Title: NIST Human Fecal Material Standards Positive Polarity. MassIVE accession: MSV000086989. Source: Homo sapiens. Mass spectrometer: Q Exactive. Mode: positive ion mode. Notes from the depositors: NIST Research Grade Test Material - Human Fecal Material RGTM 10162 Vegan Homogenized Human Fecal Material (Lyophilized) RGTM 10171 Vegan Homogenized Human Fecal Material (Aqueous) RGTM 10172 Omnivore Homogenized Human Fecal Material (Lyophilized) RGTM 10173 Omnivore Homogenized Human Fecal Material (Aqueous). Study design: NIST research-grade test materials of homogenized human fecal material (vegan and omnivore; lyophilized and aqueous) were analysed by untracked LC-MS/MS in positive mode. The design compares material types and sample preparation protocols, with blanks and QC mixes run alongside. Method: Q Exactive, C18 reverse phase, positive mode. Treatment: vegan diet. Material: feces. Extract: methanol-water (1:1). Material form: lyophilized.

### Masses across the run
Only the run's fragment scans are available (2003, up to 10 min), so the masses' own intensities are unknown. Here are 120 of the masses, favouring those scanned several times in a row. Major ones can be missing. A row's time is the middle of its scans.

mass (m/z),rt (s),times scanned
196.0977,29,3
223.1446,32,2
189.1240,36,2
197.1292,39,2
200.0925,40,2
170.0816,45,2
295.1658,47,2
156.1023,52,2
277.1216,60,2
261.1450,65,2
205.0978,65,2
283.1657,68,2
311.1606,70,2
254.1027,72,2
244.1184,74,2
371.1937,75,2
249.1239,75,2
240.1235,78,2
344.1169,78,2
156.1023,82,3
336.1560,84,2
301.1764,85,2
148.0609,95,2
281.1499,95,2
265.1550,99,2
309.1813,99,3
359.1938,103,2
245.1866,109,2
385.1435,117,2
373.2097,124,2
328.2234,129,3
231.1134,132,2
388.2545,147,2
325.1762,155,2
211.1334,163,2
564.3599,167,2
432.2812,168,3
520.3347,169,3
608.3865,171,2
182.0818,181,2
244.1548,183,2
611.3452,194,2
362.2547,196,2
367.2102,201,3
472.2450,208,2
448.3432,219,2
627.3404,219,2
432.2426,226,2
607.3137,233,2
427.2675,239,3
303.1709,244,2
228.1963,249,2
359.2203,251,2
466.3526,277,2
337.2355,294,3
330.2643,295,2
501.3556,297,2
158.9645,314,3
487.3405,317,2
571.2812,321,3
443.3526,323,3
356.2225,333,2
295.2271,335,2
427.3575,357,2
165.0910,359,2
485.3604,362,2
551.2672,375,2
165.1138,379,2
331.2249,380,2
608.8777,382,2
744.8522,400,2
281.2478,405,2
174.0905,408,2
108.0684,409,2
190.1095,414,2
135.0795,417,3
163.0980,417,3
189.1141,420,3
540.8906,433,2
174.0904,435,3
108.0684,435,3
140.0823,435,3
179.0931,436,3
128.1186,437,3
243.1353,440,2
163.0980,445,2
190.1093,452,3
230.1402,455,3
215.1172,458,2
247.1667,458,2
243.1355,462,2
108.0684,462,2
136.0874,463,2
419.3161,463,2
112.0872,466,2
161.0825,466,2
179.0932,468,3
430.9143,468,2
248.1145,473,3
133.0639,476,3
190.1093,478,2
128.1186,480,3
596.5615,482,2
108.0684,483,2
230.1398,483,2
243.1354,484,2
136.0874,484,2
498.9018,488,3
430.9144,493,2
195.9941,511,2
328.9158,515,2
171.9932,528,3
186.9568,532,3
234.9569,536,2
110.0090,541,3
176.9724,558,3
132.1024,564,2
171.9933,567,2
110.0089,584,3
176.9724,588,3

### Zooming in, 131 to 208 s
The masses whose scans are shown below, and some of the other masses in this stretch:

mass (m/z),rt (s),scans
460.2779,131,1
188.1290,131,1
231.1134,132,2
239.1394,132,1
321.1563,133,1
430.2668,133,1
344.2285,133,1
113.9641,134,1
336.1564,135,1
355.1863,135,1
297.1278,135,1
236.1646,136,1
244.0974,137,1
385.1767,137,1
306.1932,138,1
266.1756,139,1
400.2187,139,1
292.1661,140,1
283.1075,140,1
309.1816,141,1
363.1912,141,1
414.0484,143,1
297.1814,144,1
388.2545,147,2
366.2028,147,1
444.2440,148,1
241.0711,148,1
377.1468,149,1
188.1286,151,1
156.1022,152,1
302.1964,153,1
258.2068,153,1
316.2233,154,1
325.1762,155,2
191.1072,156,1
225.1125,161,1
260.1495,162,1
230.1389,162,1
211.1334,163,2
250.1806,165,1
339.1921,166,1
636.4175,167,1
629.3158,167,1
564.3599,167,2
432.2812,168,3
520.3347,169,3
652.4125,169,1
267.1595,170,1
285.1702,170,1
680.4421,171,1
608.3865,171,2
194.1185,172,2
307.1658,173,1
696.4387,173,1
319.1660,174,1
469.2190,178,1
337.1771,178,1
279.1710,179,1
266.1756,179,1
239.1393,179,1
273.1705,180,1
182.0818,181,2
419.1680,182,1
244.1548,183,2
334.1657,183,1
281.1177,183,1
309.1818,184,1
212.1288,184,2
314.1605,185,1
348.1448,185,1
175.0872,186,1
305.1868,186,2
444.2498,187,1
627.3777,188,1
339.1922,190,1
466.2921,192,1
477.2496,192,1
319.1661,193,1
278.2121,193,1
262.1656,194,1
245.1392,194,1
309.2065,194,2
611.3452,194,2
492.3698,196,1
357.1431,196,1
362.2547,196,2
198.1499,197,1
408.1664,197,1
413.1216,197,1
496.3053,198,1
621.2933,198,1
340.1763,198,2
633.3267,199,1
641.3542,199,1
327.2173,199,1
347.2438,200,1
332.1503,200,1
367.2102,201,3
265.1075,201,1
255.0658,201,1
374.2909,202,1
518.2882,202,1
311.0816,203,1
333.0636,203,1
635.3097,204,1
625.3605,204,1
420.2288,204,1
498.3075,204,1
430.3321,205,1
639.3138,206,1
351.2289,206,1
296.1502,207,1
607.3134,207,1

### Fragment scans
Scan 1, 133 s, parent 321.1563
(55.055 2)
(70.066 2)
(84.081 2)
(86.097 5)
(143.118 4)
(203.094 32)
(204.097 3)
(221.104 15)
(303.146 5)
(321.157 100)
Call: Formula only (level 4): C15H20N4O4, [M+H]+.
Assigned peaks: 55.055 = C4H7+ | 70.066 = C4H8N+ | 84.081 = C5H10N+ | 86.097 = C5H12N+ | 143.118 = C7H15N2O+ | 203.094 = C10H11N4O+ | 221.104 = C10H13N4O2+ | 303.146 = C15H19N4O3+ | 321.157 = C15H21N4O4+ (precursor)

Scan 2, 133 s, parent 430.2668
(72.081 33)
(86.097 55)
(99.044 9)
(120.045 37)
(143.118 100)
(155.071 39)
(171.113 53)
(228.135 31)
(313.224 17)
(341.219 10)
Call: Ion C19H36N5O6+, likely [M+H]+ of C19H35N5O6; structure open. Estimated probability 0.96. Likely class: Polypeptides.
Assigned peaks: 72.081 = C4H10N+ | 86.097 = C5H12N+ | 99.044 = C5H7O2+ | 120.045 = C7H6NO+ | 143.118 = C7H15N2O+ | 155.071 = C8H11O3+ | 171.113 = C8H15N2O2+ | 228.135 = C10H18N3O3+ | 313.224 = C15H29N4O3+ | 341.219 = C16H29N4O4+

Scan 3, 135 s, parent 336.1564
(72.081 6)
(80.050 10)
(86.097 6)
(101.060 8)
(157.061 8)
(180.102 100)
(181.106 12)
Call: Candidate ion formulas, none certain: C16H22N3O5+, score 0.51. The first would be C16H21N3O5 as [M+H]+. Assuming C16H22N3O5+: assigned ions: 180.102 C10H14NO2+, 157.061 C6H9N2O3+, 101.060 C5H9O2+, 86.097 C5H12N+, 80.050 C5H6N+, 72.081 C4H10N+.

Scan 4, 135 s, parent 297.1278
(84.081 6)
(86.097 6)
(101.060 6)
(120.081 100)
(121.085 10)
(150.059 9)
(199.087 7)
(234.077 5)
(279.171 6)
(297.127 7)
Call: Tentative: H-Phe-Met-OH (C14H20N2O3S, [M+H]+), c1cccc(CC(N)C(=O)NC(CCSC)C(=O)O)c1, or a close isomer. Class: Organic acids and derivatives / Carboxylic acids and derivatives.
Assigned peaks: 84.081 = C5H10N+ | 86.097 = C5H12N+ | 120.081 = C8H10N+ | 150.059 = C5H12NO2S+ | 297.127 = C14H21N2O3S+ (precursor)

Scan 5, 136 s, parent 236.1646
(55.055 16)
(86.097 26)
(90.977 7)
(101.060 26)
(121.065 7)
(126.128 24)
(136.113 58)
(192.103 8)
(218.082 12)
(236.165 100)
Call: Composition C14H22NO2+; not identified further. Estimated probability 0.99.
Assigned peaks: 55.055 = C4H7+ | 86.097 = C5H12N+ | 101.060 = C5H9O2+ | 121.065 = C8H9O+ | 126.128 = C8H16N+ | 136.113 = C9H14N+ | 192.103 = C11H14NO2+ | 236.165 = C14H22NO2+ (precursor)

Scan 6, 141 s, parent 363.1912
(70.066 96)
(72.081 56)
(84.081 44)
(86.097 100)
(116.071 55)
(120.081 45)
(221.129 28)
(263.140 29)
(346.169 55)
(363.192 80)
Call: Candidate ion formulas, none certain: C19H27N2O5+, score 0.79. Assuming C19H27N2O5+: assigned product ions: 263.140 C14H19N2O3+, 221.129 C12H17N2O2+, 120.081 C8H10N+, 116.071 C5H10NO2+, 86.097 C5H12N+, 84.081 C5H10N+, 72.081 C4H10N+, 70.066 C4H8N+.

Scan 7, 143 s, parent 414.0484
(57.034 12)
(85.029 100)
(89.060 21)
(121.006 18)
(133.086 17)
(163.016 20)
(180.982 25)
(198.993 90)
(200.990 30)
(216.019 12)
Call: Composition C12H23Cl3NO8+; not identified further. Estimated probability 1.00. Likely class: Organooxygen compounds.
Assigned peaks: 57.034 = C3H5O+ | 85.029 = C4H5O2+ | 89.060 = C4H9O2+ | 121.006 = C4H6ClO2+ | 133.086 = C6H13O3+ | 163.016 = C6H8ClO3+ | 180.982 = C6H7Cl2O2+ | 198.993 = C6H9Cl2O3+ | 216.019 = C6H12Cl2NO3+

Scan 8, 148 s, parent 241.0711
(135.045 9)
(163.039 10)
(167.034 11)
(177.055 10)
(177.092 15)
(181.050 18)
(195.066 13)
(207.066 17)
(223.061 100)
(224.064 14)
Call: Ion C11H13O6+, likely [M+H]+ of C11H12O6; structure open. Estimated probability 0.99.
Assigned peaks: 135.045 = C8H7O2+ | 163.039 = C9H7O3+ | 167.034 = C8H7O4+ | 177.055 = C10H9O3+ | 181.050 = C9H9O4+ | 195.066 = C10H11O4+ | 223.061 = C11H11O5+

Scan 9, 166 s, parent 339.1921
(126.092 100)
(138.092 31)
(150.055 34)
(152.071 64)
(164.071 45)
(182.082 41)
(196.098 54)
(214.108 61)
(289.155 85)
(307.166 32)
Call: Best ion formula, uncertain: C17H27N2O5+. Another ion of the same compound would help confirm this. Estimated probability 0.58.
Assigned peaks: 126.092 = C7H12NO+ | 138.092 = C8H12NO+ | 150.055 = C8H8NO2+ | 152.071 = C8H10NO2+ | 164.071 = C9H10NO2+ | 182.082 = C9H12NO3+ | 196.098 = C10H14NO3+ | 214.108 = C10H16NO4+ | 289.155 = C16H21N2O3+ | 307.166 = C16H23N2O4+

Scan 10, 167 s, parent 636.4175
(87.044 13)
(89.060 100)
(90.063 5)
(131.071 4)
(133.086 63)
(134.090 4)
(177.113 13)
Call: Ion C28H62NO14+, likely [M+NH4]+ of C28H58O14; structure open. Estimated probability 0.94. Likely class: Organooxygen compounds.
Assigned peaks: 87.044 = C4H7O2+ | 89.060 = C4H9O2+ | 131.071 = C6H11O3+ | 133.086 = C6H13O3+ | 177.113 = C8H17O4+
Structure candidates for C28H58O14 [M+NH4]+, most likely first: CCOCCOCCOCCOCCOCCOCCOCCOCCOCCOCCOCCOCCOCCO, p=19% | OCCOCCOCCOCCOCCOCCOCCCCOCCOCCOCCOCCOCCOCCO (in silico), p=13% | other, p=68%

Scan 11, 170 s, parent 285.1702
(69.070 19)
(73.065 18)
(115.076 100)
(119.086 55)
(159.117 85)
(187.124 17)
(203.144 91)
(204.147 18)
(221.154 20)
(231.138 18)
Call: Composition C15H25O5+; not identified further. Estimated probability 0.99.
Assigned peaks: 69.070 = C5H9+ | 73.065 = C4H9O+ | 115.076 = C6H11O2+ | 119.086 = C9H11+ | 159.117 = C12H15+ | 203.144 = C14H19O+ | 221.154 = C14H21O2+ | 231.138 = C15H19O2+

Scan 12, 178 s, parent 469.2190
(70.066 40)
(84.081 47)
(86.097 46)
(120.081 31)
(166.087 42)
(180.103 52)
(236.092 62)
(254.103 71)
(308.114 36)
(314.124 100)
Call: Ion C22H33N2O9+, likely [M+H]+ of C22H32N2O9; structure open. Estimated probability 0.74.
Assigned peaks: 70.066 = C4H8N+ | 84.081 = C5H10N+ | 86.097 = C5H12N+ | 120.081 = C8H10N+ | 166.087 = C9H12NO2+ | 180.103 = C10H14NO2+ | 236.092 = C12H14NO4+ | 254.103 = C12H16NO5+ | 308.114 = C15H18NO6+ | 314.124 = C14H20NO7+

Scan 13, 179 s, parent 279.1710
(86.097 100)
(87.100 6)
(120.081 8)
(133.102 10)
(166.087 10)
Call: Ion C15H23N2O3+, likely [M+H]+ of C15H22N2O3; structure open. Estimated probability 0.99. Likely class: Carboxylic acids and derivatives.
Assigned peaks: 86.097 = C5H12N+ | 120.081 = C8H10N+ | 133.102 = C10H13+ | 166.087 = C9H12NO2+
Structure candidates for C15H22N2O3 [M+H]+, most likely first: H-Leu-Phe-OH, CC(C)CC(N)C(=O)NC(Cc1ccccc1)C(=O)O, p=18% | H-Ile-Phe, CCC(C)C(N)C(=O)NC(Cc1ccccc1)C(=O)O, p=13% | other, p=69%

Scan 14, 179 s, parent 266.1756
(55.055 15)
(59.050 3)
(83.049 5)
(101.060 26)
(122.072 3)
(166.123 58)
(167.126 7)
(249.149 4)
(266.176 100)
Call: Composition C15H24NO3+; not identified further. Estimated probability 0.98.
Assigned peaks: 55.055 = C4H7+ | 59.050 = C3H7O+ | 83.049 = C5H7O+ | 101.060 = C5H9O2+ | 166.123 = C10H16NO+ | 249.149 = C15H21O3+ | 266.176 = C15H24NO3+ (precursor)

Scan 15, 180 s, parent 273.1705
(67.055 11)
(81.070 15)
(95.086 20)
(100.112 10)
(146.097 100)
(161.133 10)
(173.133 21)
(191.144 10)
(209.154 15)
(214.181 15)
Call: Mass differences fit CH2O2 + H2O to 209.154. Fragments with one fitting formula: 146.097 C10H12N+, 100.112 C6H14N+, 95.086 C7H11+, 81.070 C6H9+, 67.055 C5H7+.

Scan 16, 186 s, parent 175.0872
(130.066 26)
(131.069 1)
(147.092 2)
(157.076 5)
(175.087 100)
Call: Ion C10H11N2O+, likely [M+H]+ of C10H10N2O; structure open. Estimated probability 0.97.
Assigned peaks: 130.066 = C9H8N+ | 147.092 = C9H11N2+ | 157.076 = C10H9N2+ | 175.087 = C10H11N2O+ (precursor)
Structure candidates for C10H10N2O [M+H]+, most likely first: 2-amino-1-(1H-indol-3-yl)ethanone, NCC(=O)c1c[nH]c2ccccc12, p=16% | other, p=84%

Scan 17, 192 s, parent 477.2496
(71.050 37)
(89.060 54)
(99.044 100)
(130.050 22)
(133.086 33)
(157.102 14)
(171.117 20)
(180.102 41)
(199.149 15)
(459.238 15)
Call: Composition C26H37O8+; not identified further. Another ion of the same compound would help confirm this. Estimated probability 0.94.
Assigned peaks: 71.050 = C4H7O+ | 89.060 = C4H9O2+ | 99.044 = C5H7O2+ | 133.086 = C6H13O3+ | 157.102 = C12H13+ | 171.117 = C13H15+ | 199.149 = C15H19+ | 459.238 = C26H35O7+

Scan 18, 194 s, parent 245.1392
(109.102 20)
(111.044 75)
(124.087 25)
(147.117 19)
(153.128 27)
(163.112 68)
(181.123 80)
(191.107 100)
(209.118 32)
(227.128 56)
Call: Ion C12H21O5+, likely [M+H]+ of C12H20O5; structure open. Estimated probability 0.98.
Assigned peaks: 109.102 = C8H13+ | 111.044 = C6H7O2+ | 147.117 = C11H15+ | 153.128 = C10H17O+ | 163.112 = C11H15O+ | 181.123 = C11H17O2+ | 191.107 = C12H15O2+ | 209.118 = C12H17O3+ | 227.128 = C12H19O4+
Structure candidates for C12H20O5 [M+H]+, most likely first: 4-Oxododecanedioic acid, O=C(O)CCCCCCCC(=O)CCC(=O)O, p=18% | other, p=82%

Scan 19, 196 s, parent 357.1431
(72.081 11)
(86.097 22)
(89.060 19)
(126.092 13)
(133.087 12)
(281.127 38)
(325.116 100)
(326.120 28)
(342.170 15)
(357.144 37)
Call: Ion C17H22N2NaO5+, likely [M+Na]+ of C17H22N2O5; structure open. This scan alone may not settle the call. Estimated probability 0.72.
Assigned peaks: 72.081 = C4H10N+ | 86.097 = C5H12N+ | 126.092 = C7H12NO+ | 281.127 = C15H18N2NaO2+ | 325.116 = C16H18N2NaO4+ | 357.144 = C17H22N2NaO5+ (precursor)

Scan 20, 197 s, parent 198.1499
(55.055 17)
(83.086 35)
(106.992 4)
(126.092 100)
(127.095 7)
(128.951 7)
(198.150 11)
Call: Best ion formula, uncertain: C11H20NO2+. Estimated probability 0.66.
Assigned peaks: 55.055 = C4H7+ | 83.086 = C6H11+ | 126.092 = C7H12NO+ | 198.150 = C11H20NO2+ (precursor)

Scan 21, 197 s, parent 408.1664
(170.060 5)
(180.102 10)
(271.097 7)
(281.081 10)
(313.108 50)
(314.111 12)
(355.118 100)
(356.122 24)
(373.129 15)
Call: Tentatively COc1cc(CCC(=O)O)cc(-c2cc(CCC(=O)O)cc(OC)c2O)c1O (C20H22O8, [M+NH4]+). Estimated probability 0.64. Likely class: Phenylpropanoic acids.
Assigned peaks: 170.060 = C11H8NO+ | 180.102 = C10H14NO2+ | 271.097 = C16H15O4+ | 281.081 = C17H13O4+ | 313.108 = C18H17O5+ | 355.118 = C20H19O6+ | 373.129 = C20H21O7+
Structure candidates for C20H22O8 [M+NH4]+, most likely first: COc1cc(CCC(=O)O)cc(-c2cc(CCC(=O)O)cc(OC)c2O)c1O, p=64% | other, p=36%

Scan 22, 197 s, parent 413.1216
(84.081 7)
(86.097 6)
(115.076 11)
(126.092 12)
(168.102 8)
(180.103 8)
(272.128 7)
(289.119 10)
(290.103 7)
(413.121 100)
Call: Comes out with scan 21, and the two masses fit one molecule, C20H22O8, as [M+NH4]+ there and [M+Na]+ here. Going by this scan only: Fragments with one fitting formula: 126.092 C7H12NO+, 115.076 C6H11O2+, 86.097 C5H12N+, 84.081 C5H10N+. Often a marker: 86.097 (leucine or isoleucine immonium), 84.081 (lysine or pipecolate immonium); isomers are possible.

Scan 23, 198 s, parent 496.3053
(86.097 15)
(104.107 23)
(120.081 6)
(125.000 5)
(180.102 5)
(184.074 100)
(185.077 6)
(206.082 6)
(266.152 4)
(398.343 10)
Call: Lipid PC 15:0 (C23H46NO8P, [M+H]+); chains and positions are not fixed. Estimated probability 0.91.
Assigned peaks: 86.097 = C5H12N+ | 104.107 = C5H14NO+ | 120.081 = C8H10N+ | 125.000 = C2H6O4P+ | 180.102 = C10H14NO2+ | 184.074 = C5H15NO4P+ | 206.082 = C11H12NO3+ | 266.152 = C11H25NO4P+

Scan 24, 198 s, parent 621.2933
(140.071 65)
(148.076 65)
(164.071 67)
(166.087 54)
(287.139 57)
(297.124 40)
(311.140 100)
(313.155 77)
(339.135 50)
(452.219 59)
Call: Ion C33H41N4O8+, likely [M+H]+ of C33H40N4O8; structure open. Estimated probability 0.97. Likely class: Tetrapyrroles and derivatives.
Assigned peaks: 140.071 = C7H10NO2+ | 148.076 = C9H10NO+ | 164.071 = C9H10NO2+ | 166.087 = C9H12NO2+ | 287.139 = C16H19N2O3+ | 297.124 = C17H17N2O3+ | 311.140 = C18H19N2O3+ | 313.155 = C18H21N2O3+ | 339.135 = C19H19N2O4+ | 452.219 = C25H30N3O5+

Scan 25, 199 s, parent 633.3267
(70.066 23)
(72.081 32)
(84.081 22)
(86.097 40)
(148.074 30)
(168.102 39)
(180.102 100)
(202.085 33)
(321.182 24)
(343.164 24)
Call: Ion C33H46N4NaO7+, likely [M+Na]+ of C33H46N4O7; structure open. Estimated probability 0.90. Likely class: Tetrapyrroles and derivatives. Another ion of the same compound would help confirm this.
Assigned peaks: 70.066 = C4H8N+ | 72.081 = C4H10N+ | 84.081 = C5H10N+ | 86.097 = C5H12N+ | 148.074 = C7H11NNaO+ | 168.102 = C9H14NO2+ | 180.102 = C10H14NO2+ | 202.085 = C10H13NNaO2+ | 321.182 = C17H25N2O4+ | 343.164 = C17H24N2NaO4+

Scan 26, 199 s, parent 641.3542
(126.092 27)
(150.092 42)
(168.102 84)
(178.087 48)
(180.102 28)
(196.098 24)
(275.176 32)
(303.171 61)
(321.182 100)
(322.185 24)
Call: Possibly a dimer of the ion at 321.182. Fragments with one fitting formula: 150.092 C9H12NO+, 126.092 C7H12NO+.

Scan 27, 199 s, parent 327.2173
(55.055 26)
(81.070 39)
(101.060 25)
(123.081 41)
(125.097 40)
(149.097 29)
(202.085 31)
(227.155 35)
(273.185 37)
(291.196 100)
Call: Ion C18H31O5+, likely [M+H]+ of C18H30O5; structure open. Estimated probability 0.78.
Assigned peaks: 55.055 = C4H7+ | 81.070 = C6H9+ | 101.060 = C5H9O2+ | 123.081 = C8H11O+ | 125.097 = C8H13O+ | 149.097 = C10H13O+ | 273.185 = C18H25O2+ | 291.196 = C18H27O3+

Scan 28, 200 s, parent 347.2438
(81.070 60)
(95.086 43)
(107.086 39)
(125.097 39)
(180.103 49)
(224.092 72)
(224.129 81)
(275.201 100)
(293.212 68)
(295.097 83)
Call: Ion C18H35O6+, likely [M+H]+ of C18H34O6; structure open. Estimated probability 0.92.
Assigned peaks: 81.070 = C6H9+ | 95.086 = C7H11+ | 107.086 = C8H11+ | 125.097 = C8H13O+ | 275.201 = C18H27O2+ | 293.212 = C18H29O3+

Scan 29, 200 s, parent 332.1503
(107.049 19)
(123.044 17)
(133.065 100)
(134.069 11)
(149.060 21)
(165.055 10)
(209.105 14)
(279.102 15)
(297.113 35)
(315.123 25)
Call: Ion C18H22NO5+, likely [M+NH4]+ of C18H18O5; structure open. Estimated probability 0.99. Likely class: Furanoid lignans.
Assigned peaks: 107.049 = C7H7O+ | 123.044 = C7H7O2+ | 133.065 = C9H9O+ | 149.060 = C9H9O2+ | 165.055 = C9H9O3+ | 209.105 = C11H15NO3+• | 279.102 = C18H15O3+ | 297.113 = C18H17O4+ | 315.123 = C18H19O5+
Structure candidates for C18H18O5 [M+NH4]+, most likely first: 5-Hydroxyenterolactone, O=C1OCC(Cc2cccc(O)c2)C1Cc1cc(O)cc(O)c1, p=16% | 4-Hydroxyenterolactone, O=C1OCC(Cc2cccc(O)c2)C1Cc1ccc(O)c(O)c1, p=9% | 2-Hydroxyenterolactone, O=C1OCC(Cc2cccc(O)c2)C1Cc1cccc(O)c1O, p=4% | other, p=71%

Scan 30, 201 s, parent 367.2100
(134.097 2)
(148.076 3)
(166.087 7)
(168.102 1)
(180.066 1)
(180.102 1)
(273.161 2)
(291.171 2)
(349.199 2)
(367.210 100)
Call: Best ion formula, uncertain: C18H32NaO6+. This scan alone may not settle the call.

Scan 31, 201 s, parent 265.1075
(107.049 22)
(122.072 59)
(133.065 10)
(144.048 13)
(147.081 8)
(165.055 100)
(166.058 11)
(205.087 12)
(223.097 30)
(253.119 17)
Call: Best ion formula, uncertain: C14H17O5+. Estimated probability 0.56.
Assigned peaks: 107.049 = C7H7O+ | 133.065 = C9H9O+ | 147.081 = C10H11O+ | 165.055 = C9H9O3+ | 205.087 = C12H13O3+ | 223.097 = C12H15O4+

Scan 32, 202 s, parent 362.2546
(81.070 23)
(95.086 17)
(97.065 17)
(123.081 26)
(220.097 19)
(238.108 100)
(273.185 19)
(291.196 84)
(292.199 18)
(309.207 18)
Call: Composition C18H36NO6+; not identified further. Estimated probability 1.00.
Assigned peaks: 81.070 = C6H9+ | 95.086 = C7H11+ | 97.065 = C6H9O+ | 123.081 = C8H11O+ | 273.185 = C18H25O2+ | 291.196 = C18H27O3+ | 309.207 = C18H29O4+

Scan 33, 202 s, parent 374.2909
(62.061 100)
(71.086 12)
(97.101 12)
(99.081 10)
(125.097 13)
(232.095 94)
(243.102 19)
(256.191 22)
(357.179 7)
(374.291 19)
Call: Best ion formula, uncertain: C20H40NO5+. Estimated probability 0.65.
Assigned peaks: 62.061 = C2H8NO+ | 71.086 = C5H11+ | 97.101 = C7H13+ | 99.081 = C6H11O+ | 125.097 = C8H13O+ | 256.191 = C14H26NO3+ | 374.291 = C20H40NO5+ (precursor)

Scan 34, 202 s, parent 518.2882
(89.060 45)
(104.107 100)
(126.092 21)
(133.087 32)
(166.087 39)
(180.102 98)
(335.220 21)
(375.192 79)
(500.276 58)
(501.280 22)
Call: Appears at about the same time as scan 23, and together they fit one molecule, C23H46NO8P, as [M+H]+ there and [M+Na]+ here. Going by this scan only: Fragments with one fitting formula: 133.087 C6H13O3+, 126.092 C7H12NO+, 104.107 C5H14NO+, 89.060 C4H9O2+. Often a marker: 133.087 (polyethylene glycol unit), 104.107 (choline), 89.060 (polyethylene glycol unit); isomers are possible. Candidate ion formulas, none certain: C27H40N3O7+, score 0.17.

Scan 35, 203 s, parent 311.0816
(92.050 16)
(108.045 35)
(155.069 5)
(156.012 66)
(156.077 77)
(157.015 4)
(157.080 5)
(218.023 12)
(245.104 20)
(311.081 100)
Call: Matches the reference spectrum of Sulfadimethoxine. Formula C12H14N4O4S, ion [M+H]+, structure c1c(NS(=O)(=O)c2ccc(N)cc2)nc(OC)nc1OC. Ambiguous: Sulfadoxine (COc1ncnc(NS(=O)(=O)c2ccc(N)cc2)c1OC) fits too. Class: Benzenoids / Benzene and substituted derivatives.
Assigned peaks: 92.050 = C6H6N+ | 108.045 = C6H6NO+ | 156.012 = C6H6NO2S+ | 156.077 = C6H10N3O2+ | 218.023 = C6H8N3O4S+ | 245.104 = C12H13N4O2+ | 311.081 = C12H15N4O4S+ (precursor)

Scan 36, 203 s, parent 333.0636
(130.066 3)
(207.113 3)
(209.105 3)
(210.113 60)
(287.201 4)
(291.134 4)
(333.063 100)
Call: Appears at about the same time as scan 35, and together they fit one molecule, C12H14N4O4S, as [M+H]+ there and [M+Na]+ here. So this ion is probably C12H14N4NaO4S+.

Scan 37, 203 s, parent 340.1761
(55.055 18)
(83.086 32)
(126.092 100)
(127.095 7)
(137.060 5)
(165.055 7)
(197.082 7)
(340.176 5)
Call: Best ion formula, uncertain: C17H26NO6+. Estimated probability 0.86.
Assigned peaks: 55.055 = C4H7+ | 83.086 = C6H11+ | 126.092 = C7H12NO+ | 137.060 = C8H9O2+ | 165.055 = C9H9O3+ | 197.082 = C10H13O4+ | 340.176 = C17H26NO6+ (precursor)

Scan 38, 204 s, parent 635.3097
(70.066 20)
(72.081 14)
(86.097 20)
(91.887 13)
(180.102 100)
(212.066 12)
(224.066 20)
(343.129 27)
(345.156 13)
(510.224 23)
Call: Ion C34H43N4O8+, likely [M+H]+ of C34H42N4O8; structure open. This scan alone may not settle the call. Estimated probability 0.87.
Assigned peaks: 70.066 = C4H8N+ | 72.081 = C4H10N+ | 86.097 = C5H12N+ | 180.102 = C10H14NO2+ | 224.066 = C9H10N3O4+ | 343.129 = C18H19N2O5+ | 510.224 = C27H32N3O7+

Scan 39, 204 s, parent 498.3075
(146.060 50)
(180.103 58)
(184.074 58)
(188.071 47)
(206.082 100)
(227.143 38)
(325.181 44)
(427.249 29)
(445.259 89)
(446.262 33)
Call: Not annotated.

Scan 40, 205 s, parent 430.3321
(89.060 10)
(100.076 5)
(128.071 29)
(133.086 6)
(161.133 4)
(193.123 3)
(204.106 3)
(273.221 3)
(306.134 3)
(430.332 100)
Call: Ion C27H44NO3+, likely [M+H]+ of C27H43NO3; structure open. Estimated probability 0.79.
Assigned peaks: 100.076 = C5H10NO+ | 128.071 = C6H10NO2+ | 161.133 = C12H17+ | 193.123 = C12H17O2+ | 273.221 = C19H29O+ | 430.332 = C27H44NO3+ (precursor)

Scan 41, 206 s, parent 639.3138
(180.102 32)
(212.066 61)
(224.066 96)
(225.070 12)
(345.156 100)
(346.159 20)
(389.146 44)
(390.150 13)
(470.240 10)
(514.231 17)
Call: No confident match or formula.

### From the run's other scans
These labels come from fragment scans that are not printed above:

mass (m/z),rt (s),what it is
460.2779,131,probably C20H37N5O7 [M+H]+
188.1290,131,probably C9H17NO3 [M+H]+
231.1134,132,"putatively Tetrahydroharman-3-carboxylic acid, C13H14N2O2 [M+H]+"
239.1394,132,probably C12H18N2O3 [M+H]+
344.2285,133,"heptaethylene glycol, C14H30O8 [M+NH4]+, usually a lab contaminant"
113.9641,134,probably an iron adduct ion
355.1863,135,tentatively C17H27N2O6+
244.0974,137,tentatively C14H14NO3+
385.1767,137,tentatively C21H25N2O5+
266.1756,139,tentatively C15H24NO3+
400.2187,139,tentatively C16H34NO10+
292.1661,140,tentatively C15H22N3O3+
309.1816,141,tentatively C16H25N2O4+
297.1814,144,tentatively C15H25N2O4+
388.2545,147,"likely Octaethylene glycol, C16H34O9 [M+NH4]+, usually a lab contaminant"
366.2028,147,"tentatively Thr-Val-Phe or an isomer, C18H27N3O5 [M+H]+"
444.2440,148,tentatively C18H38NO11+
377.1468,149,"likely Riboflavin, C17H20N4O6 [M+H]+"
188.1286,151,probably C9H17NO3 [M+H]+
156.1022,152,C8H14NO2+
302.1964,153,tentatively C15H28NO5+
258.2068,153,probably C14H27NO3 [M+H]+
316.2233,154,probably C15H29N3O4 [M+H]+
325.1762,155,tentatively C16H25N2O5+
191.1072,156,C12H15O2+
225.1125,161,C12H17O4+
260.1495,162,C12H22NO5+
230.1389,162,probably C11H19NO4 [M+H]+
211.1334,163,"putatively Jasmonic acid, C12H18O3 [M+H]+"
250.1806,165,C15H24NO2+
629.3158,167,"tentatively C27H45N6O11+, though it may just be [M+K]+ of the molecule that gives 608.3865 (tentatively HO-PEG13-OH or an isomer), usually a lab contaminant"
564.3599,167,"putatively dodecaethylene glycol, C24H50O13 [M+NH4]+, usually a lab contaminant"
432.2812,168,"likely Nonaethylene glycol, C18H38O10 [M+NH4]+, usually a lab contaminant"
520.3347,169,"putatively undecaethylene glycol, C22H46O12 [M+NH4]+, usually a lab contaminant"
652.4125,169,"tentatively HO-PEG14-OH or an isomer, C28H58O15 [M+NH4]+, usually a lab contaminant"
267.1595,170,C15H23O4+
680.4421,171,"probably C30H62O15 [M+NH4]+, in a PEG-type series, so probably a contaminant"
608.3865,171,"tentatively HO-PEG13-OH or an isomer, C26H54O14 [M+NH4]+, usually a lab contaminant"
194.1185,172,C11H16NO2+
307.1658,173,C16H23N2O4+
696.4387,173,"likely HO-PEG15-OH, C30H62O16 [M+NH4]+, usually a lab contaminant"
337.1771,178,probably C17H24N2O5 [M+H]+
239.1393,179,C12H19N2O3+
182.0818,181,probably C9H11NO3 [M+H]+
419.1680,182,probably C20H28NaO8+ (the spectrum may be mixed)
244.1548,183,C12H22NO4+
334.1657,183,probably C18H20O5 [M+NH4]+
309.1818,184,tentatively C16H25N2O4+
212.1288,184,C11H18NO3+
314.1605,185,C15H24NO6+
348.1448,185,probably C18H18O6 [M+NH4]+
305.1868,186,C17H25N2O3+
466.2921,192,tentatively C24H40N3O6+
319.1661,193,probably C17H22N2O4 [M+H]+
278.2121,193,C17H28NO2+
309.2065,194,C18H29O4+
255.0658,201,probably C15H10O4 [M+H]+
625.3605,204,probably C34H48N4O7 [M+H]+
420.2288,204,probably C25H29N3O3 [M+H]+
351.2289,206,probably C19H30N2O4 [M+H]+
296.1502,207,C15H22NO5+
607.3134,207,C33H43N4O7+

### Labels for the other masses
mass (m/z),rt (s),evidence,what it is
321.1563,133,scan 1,probably C15H20N4O4 [M+H]+
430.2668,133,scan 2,probably C19H35N5O6 [M+H]+
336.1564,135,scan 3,no label
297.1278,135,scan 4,"tentatively H-Phe-Met-OH or an isomer, C14H20N2O3S [M+H]+"
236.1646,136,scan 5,C14H22NO2+
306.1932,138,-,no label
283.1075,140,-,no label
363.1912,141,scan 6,no label
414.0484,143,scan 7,C12H23Cl3NO8+
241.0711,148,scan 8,probably C11H12O6 [M+H]+
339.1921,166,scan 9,tentatively C17H27N2O5+
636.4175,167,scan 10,"probably C28H58O14 [M+NH4]+, in a PEG-type series, so probably a contaminant"
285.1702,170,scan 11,C15H25O5+
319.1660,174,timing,probably [M+H-H2O]+ of the molecule that gives 337.1771 (C17H24N2O5)
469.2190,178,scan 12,probably C22H32N2O9 [M+H]+
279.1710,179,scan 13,probably C15H22N2O3 [M+H]+
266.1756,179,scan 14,C15H24NO3+
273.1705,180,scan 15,no label
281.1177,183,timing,probably [M+H-2H2O]+ of the molecule that gives 334.1657 (C18H20O5)
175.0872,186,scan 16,probably C10H10N2O [M+H]+
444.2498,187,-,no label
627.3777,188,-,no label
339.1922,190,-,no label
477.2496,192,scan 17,probably C26H37O8+
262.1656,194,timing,probably [M+NH4]+ of the molecule that gives 245.1392 (C12H20O5)
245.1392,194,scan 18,probably C12H20O5 [M+H]+
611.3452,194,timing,probably [M+H]+ of the molecule that gives 633.3267 (C33H46N4O7)
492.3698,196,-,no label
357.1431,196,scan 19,probably C17H22N2O5 [M+Na]+
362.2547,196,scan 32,C18H36NO6+
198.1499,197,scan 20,tentatively C11H20NO2+
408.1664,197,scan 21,"tentatively COc1cc(CCC(=O)O)cc(-c2cc(CCC(=O)O)cc(OC)c2O)c1O, C20H22O8 [M+NH4]+"
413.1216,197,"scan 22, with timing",probably [M+Na]+ of the molecule that gives 408.1664 (C20H22O8)
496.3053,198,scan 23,"PC 15:0, C23H46NO8P [M+H]+"
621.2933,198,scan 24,probably C33H40N4O8 [M+H]+
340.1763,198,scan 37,tentatively C17H26NO6+
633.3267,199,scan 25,probably C33H46N4O7 [M+Na]+
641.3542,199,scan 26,no label
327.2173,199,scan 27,probably C18H30O5 [M+H]+
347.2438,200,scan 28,probably C18H34O6 [M+H]+
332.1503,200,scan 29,probably C18H18O5 [M+NH4]+
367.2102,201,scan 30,tentatively C18H32NaO6+
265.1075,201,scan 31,tentatively C14H17O5+
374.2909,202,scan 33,tentatively C20H40NO5+
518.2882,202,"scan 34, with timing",probably [M+Na]+ of the molecule that gives 496.3053 (PC 15:0)
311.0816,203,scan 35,"putatively Sulfadimethoxine or an isomer, C12H14N4O4S [M+H]+, often an added standard"
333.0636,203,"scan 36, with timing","probably [M+Na]+ of the molecule that gives 311.0816 (putatively Sulfadimethoxine or an isomer), often an added standard"
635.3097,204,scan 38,probably C34H42N4O8 [M+H]+
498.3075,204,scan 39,no label
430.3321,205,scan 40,probably C27H43NO3 [M+H]+
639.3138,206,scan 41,no label

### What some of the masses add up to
- At 178 s, 2 masses probably come from one molecule, C17H24N2O5: 337.1771 [M+H]+ and 319.1660 [M+H-H2O]+.
- At 183 s, 2 masses probably come from one molecule, C18H20O5: 334.1657 [M+NH4]+ and 281.1177 [M+H-2H2O]+.
- At 194 s, 2 masses probably come from one molecule, C12H20O5: 245.1392 [M+H]+ and 262.1656 [M+NH4]+.
- At 197 s, 2 masses probably come from one molecule, tentatively COc1cc(CCC(=O)O)cc(-c2cc(CCC(=O)O)cc(OC)c2O)c1O (C20H22O8): 408.1664 [M+NH4]+ and 413.1216 [M+Na]+.
- At 198 s, 2 masses probably come from one molecule, PC 15:0 (C23H46NO8P): 496.3053 [M+H]+ and 518.2882 [M+Na]+.
- At 199 s, 2 masses probably come from one molecule, C33H46N4O7: 633.3267 [M+Na]+ and 611.3452 [M+H]+.
- At 203 s, 2 masses probably come from one molecule, putatively Sulfadimethoxine or an isomer (C12H14N4O4S), often an added standard: 311.0816 [M+H]+ and 333.0636 [M+Na]+.